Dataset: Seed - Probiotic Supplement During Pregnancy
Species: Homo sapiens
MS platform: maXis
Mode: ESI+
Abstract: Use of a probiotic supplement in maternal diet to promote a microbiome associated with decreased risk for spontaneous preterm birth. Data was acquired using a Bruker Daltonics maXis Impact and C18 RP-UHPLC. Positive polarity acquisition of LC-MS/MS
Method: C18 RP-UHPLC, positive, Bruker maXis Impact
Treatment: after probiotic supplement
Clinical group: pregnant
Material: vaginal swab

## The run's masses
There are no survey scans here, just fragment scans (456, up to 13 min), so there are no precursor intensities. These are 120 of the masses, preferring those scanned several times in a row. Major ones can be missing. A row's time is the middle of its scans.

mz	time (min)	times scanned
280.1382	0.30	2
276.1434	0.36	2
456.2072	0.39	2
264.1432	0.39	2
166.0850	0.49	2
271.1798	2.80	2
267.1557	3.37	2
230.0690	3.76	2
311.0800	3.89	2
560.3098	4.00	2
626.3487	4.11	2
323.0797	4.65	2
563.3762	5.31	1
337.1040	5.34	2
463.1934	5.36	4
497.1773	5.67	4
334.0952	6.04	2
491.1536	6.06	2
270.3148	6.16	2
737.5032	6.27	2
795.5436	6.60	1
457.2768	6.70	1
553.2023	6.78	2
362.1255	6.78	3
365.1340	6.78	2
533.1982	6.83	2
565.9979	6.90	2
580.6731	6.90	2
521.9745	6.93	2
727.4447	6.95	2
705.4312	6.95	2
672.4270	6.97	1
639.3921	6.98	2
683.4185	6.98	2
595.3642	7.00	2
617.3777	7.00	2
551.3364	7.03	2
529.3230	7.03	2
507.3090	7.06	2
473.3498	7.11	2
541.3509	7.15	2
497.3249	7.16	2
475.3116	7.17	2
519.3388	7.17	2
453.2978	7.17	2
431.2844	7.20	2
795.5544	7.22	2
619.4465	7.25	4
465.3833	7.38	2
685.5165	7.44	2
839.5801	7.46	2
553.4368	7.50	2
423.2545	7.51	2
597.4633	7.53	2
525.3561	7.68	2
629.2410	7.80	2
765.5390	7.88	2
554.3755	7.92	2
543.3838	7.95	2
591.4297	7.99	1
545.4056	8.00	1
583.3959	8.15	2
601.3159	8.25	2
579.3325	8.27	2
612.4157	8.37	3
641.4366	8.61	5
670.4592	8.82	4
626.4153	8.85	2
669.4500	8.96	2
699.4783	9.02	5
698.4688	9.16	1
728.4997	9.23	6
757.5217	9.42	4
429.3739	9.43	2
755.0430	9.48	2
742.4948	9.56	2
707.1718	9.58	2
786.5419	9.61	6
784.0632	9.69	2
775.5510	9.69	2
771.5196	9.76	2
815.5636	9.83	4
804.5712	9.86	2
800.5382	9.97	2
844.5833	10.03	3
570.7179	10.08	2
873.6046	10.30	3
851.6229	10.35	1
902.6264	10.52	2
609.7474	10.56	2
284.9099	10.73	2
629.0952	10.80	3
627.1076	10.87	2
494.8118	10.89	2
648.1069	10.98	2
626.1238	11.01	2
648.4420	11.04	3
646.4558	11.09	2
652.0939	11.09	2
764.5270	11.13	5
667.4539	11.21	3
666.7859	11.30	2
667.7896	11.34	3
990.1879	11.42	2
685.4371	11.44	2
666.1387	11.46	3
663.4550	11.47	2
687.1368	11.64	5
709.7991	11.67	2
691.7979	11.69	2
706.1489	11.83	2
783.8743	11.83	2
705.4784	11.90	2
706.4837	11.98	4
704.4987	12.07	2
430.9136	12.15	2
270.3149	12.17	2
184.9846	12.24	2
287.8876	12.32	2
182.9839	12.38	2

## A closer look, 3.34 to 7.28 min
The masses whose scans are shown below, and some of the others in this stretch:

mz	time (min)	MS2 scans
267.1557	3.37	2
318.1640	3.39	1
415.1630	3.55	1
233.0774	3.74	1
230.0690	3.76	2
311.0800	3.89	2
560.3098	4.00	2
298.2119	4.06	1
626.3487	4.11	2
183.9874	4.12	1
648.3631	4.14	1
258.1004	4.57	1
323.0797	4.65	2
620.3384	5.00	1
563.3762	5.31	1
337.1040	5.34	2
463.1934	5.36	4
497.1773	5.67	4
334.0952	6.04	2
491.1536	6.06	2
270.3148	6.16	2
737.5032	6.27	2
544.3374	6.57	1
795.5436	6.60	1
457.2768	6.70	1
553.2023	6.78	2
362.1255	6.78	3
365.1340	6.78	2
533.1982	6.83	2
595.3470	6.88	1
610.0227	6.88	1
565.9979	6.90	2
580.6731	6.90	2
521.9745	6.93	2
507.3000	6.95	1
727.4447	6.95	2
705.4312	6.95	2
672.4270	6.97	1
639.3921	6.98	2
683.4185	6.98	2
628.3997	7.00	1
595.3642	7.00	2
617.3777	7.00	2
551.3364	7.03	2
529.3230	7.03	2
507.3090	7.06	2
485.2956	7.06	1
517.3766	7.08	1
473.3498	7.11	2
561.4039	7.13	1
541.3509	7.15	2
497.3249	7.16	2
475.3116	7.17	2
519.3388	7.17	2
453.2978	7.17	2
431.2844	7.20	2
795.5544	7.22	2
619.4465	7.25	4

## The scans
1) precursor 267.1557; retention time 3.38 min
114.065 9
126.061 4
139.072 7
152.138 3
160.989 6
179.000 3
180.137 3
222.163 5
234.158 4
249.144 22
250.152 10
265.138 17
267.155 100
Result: The ion is C13H24NaO4+. This scan alone may not settle the call.

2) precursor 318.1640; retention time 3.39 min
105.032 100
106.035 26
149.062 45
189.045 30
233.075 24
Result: Candidate ion formulas, none certain: C18H25NO2P+, score 0.32.

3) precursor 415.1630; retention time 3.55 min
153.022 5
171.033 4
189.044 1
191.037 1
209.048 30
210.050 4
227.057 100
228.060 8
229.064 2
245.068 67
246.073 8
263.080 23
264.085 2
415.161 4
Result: Candidate ion formulas, none certain: C20H23N4O6+, score 0.20.

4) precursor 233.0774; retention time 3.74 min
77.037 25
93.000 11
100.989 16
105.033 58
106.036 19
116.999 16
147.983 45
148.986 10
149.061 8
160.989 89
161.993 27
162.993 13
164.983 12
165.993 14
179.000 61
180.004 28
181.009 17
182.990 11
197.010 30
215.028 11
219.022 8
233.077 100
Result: The ion is C11H14NaO4+. Much of the strong signal is not assigned to this ion.

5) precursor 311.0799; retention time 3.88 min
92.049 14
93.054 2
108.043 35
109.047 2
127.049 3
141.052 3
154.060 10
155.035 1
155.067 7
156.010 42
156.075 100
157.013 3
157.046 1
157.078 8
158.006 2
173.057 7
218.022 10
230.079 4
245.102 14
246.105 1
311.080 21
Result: Likely Sulfadimethoxine, COc1cc(NS(=O)(=O)c2ccc(N)cc2)nc(OC)n1 (C12H14N4O4S, [M+H]+). Estimated probability 0.79. Class: Benzene and substituted derivatives.
Assigned peaks: 311.080 C12H15N4O4S+ precursor | 245.102 C12H13N4O2+ loss of H2O2S | 173.057 C6H9N2O4+ | 156.075 C6H10N3O2+ (piece *Nc1cc(OC)nc(OC)n1) | 154.060 C6H8N3O2+ (piece *Nc1cc(OC)nc(OC)n1) | 92.049 C6H6N+ (piece *c1ccc(N)cc1)
Structure candidates for C12H14N4O4S [M+H]+, most likely first: 0.79 Sulfadimethoxine, COc1cc(NS(=O)(=O)c2ccc(N)cc2)nc(OC)n1 | 0.09 sulphamoprine, COc1cc(OC)nc(NS(=O)(=O)c2ccc(N)cc2)n1 | 0.05 Sulfadoxine, COc1ncnc(NS(=O)(=O)c2ccc(N)cc2)c1OC | 0.07 not listed

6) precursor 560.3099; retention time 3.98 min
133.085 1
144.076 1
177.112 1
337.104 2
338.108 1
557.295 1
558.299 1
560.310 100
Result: Ion formula probably C27H46NO11+. This scan alone may not settle the call. Estimated probability 0.76.
Assigned peaks: 560.310 C27H46NO11+ precursor | 177.112 C8H17O4+ | 133.085 C6H13O3+

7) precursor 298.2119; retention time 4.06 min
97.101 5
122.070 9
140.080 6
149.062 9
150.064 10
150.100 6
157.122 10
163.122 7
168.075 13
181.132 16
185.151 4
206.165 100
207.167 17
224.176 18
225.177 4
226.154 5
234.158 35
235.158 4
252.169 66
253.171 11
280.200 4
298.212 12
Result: C15H28N3O3+; most likely C15H27N3O3 as [M+H]+. No structure assigned. Estimated probability 0.76.
Assigned peaks: 298.212 C15H28N3O3+ precursor | 252.169 C13H22N3O2+ loss of C2H6O | 234.158 C13H20N3O+ | 226.154 C11H20N3O2+ loss of C4H8O | 224.176 C12H22N3O+ loss of C3H6O2 | 206.165 C12H20N3+ loss of C3H8O3 | 163.122 C10H15N2+ | 157.122 C9H17O2+ | 97.101 C7H13+

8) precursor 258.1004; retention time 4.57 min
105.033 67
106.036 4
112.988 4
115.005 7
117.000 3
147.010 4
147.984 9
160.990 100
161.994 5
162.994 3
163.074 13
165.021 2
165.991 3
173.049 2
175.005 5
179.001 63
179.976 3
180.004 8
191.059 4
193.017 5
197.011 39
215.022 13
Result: Reads as metal adduct ion. Estimated probability 0.55.

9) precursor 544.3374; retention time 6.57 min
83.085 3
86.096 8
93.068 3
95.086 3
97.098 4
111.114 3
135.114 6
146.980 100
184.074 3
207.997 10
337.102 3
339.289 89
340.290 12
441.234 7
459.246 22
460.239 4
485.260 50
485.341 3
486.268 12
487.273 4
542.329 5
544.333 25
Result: The ion is C26H52NNaO7P+. Estimated probability 1.00.
Assigned peaks: 485.260 C23H43NaO7P+ loss of C3H9N | 460.239 C20H40NNaO7P+ loss of C6H12 | 459.246 C21H41NaO7P+ loss of C5H11N | 441.234 C21H39NaO6P+ | 86.096 C5H12N+

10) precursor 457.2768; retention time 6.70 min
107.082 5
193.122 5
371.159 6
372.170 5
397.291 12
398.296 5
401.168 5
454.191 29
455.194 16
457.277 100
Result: Ion formula probably C22H42NaO8+. This scan alone may not settle the call.

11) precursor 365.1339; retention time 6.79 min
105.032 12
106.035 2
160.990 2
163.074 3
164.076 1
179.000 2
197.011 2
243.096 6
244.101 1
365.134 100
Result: [M+Na]+ of C20H22O5; best candidate, uncertain: Di(propylene glycol) dibenzoate, CC(COCC(C)OC(=O)c1ccccc1)OC(=O)c1ccccc1. Estimated probability 0.54. Class: Benzene and substituted derivatives.
Assigned peaks: 365.134 C20H22NaO5+ precursor | 163.074 C8H12NaO2+
Structure candidates for C20H22O5 [M+Na]+, most likely first: 0.54 Di(propylene glycol) dibenzoate, CC(COCC(C)OC(=O)c1ccccc1)OC(=O)c1ccccc1 | 0.16 2-(2-benzoyloxypropoxy)propyl benzoate, CC(COC(=O)c1ccccc1)OCC(C)OC(=O)c1ccccc1 | 0.07 2-(1-benzoyloxypropan-2-yloxy)propyl benzoate, CC(COC(=O)c1ccccc1)OC(C)COC(=O)c1ccccc1 | 0.23 not listed

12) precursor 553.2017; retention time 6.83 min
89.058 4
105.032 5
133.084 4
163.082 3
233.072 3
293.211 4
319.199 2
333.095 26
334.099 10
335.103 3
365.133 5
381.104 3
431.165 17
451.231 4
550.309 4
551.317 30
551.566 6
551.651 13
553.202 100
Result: Ion formula probably C28H34NaO10+. This scan alone may not settle the call.

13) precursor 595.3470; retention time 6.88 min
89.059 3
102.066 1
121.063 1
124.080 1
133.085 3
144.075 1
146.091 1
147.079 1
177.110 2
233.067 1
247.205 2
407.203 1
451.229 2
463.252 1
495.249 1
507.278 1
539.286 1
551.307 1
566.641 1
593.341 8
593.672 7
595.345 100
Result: Fragments with one fitting formula: 144.075 C5H10N3O2+, 89.059 C4H9O2+. Often a marker: 89.059 (polyethylene glycol unit); isomers are possible.

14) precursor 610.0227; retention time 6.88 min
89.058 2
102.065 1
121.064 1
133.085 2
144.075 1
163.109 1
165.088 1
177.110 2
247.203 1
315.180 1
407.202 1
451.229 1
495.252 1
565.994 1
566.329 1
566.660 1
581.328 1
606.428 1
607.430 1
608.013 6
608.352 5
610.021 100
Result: Fragments with one fitting formula: 89.058 C4H9O2+. Often a marker: 89.058 (polyethylene glycol unit); isomers are possible.

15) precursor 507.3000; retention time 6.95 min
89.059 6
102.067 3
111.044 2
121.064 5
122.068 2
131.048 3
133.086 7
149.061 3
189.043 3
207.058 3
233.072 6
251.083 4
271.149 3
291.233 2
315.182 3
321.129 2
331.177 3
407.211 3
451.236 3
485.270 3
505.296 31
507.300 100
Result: Losses from the precursor: C4H8 to 451.236. Fragments with one fitting formula: 89.059 C4H9O2+. Often a marker: 89.059 (polyethylene glycol unit); isomers are possible.

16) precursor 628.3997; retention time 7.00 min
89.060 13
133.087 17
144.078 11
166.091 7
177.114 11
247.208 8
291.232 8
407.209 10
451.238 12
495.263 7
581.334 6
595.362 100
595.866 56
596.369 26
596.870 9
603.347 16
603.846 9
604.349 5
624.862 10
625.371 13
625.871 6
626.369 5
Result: Losses from the precursor: CH4O to 596.369. Fragments with one fitting formula: 89.060 C4H9O2+.

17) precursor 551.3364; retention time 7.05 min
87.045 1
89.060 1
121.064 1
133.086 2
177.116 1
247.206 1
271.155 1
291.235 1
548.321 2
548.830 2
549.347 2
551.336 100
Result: Fragments with one fitting formula: 89.060 C4H9O2+, 87.045 C4H7O2+. Often a marker: 89.060 (polyethylene glycol unit); isomers are possible.

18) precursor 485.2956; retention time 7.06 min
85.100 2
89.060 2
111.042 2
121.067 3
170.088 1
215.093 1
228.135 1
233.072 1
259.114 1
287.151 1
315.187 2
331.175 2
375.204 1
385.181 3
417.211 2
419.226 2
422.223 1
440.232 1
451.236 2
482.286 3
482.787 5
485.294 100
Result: Fragments with one fitting formula: 89.060 C4H9O2+, 85.100 C6H13+. Often a marker: 89.060 (polyethylene glycol unit); isomers are possible.

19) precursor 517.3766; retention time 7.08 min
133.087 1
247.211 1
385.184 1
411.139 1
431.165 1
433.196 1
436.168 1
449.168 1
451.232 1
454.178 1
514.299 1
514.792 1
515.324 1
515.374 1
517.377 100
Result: Ion formula probably C26H54NaO8+. This scan alone may not settle the call.

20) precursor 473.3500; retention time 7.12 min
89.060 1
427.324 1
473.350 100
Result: Ion formula probably C24H50NaO7+. This scan alone may not settle the call.

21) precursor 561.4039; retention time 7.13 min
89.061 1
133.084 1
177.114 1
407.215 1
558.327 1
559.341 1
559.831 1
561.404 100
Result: Ion formula probably C28H58NaO9+. This scan alone may not settle the call.

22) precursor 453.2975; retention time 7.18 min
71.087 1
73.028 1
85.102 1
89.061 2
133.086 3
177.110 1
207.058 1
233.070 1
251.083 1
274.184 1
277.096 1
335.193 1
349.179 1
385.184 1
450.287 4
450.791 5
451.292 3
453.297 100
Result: Fragments with one fitting formula: 89.061 C4H9O2+, 85.102 C6H13+, 73.028 C3H5O2+, 71.087 C5H11+. Often a marker: 89.061 (polyethylene glycol unit); isomers are possible.

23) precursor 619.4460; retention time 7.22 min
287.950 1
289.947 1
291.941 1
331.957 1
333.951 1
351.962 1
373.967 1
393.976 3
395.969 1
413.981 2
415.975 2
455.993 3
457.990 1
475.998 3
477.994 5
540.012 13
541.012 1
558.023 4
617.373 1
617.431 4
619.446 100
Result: Ion formula probably C31H64NaO10+. This ion alone may not settle the call.

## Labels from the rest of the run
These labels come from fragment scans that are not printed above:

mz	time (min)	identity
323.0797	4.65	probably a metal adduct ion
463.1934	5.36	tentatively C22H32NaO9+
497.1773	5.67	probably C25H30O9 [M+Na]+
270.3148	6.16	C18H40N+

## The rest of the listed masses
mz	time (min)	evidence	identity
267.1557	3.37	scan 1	probably C13H24NaO4+
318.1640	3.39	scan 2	unknown
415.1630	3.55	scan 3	unknown
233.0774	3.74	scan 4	probably C11H14NaO4+ (the spectrum may be mixed)
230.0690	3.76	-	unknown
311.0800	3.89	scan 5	likely Sulfadimethoxine, C12H14N4O4S [M+H]+, often an added standard
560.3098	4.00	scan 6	tentatively C27H46NO11+, in a PEG-type series, so probably a contaminant
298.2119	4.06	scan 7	probably C15H27N3O3 [M+H]+
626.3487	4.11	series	likely an ethoxylated polymer, in a series with steps of C2H4O
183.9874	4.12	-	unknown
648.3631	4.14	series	likely an ethoxylated polymer, in a series with steps of C2H4O
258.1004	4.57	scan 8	probably a metal adduct ion
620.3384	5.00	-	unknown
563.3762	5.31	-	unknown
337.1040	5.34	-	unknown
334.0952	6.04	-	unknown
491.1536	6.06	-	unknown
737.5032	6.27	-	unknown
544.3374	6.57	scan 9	C26H52NNaO7P+
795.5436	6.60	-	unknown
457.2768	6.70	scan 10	tentatively C22H42NaO8+
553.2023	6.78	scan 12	tentatively C28H34NaO10+
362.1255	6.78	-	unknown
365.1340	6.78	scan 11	tentatively Di(propylene glycol) dibenzoate, C20H22O5 [M+Na]+, usually a lab contaminant
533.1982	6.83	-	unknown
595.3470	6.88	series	likely an ethoxylated polymer, in a series with steps of C2H4O
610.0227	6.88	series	likely an ethoxylated polymer, in a series with steps of C2H4O
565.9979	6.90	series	likely an ethoxylated polymer, in a series with steps of C2H4O
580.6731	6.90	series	likely an ethoxylated polymer, in a series with steps of C2H4O
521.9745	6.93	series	likely an ethoxylated polymer, in a series with steps of C2H4O
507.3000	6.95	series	likely an ethoxylated polymer, in a series with steps of C2H4O
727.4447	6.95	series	likely an ethoxylated polymer, in a series with steps of C2H4O
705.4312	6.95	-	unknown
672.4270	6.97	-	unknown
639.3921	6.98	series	likely an ethoxylated polymer, in a series with steps of C2H4O
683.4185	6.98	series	likely an ethoxylated polymer, in a series with steps of C2H4O
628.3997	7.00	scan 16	unknown
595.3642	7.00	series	likely an ethoxylated polymer, in a series with steps of C2H4O
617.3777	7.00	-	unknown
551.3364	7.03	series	likely an ethoxylated polymer, in a series with steps of C2H4O
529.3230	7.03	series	likely an ethoxylated polymer, in a series with steps of C2H4O
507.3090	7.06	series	likely an ethoxylated polymer, in a series with steps of C2H4O
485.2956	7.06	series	likely an ethoxylated polymer, in a series with steps of C2H4O
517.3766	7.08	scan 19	tentatively C26H54NaO8+, in a PEG-type series, so probably a contaminant
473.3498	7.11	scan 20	tentatively C24H50NaO7+, in a PEG-type series, so probably a contaminant
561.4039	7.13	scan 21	tentatively C28H58NaO9+, in a PEG-type series, so probably a contaminant
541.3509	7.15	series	likely an ethoxylated polymer, in a series with steps of C2H4O
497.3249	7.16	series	likely an ethoxylated polymer, in a series with steps of C2H4O
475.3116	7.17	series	likely an ethoxylated polymer, in a series with steps of C2H4O
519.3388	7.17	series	likely an ethoxylated polymer, in a series with steps of C2H4O
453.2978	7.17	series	likely an ethoxylated polymer, in a series with steps of C2H4O
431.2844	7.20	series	likely an ethoxylated polymer, in a series with steps of C2H4O
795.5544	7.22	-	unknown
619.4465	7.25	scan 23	tentatively C31H64NaO10+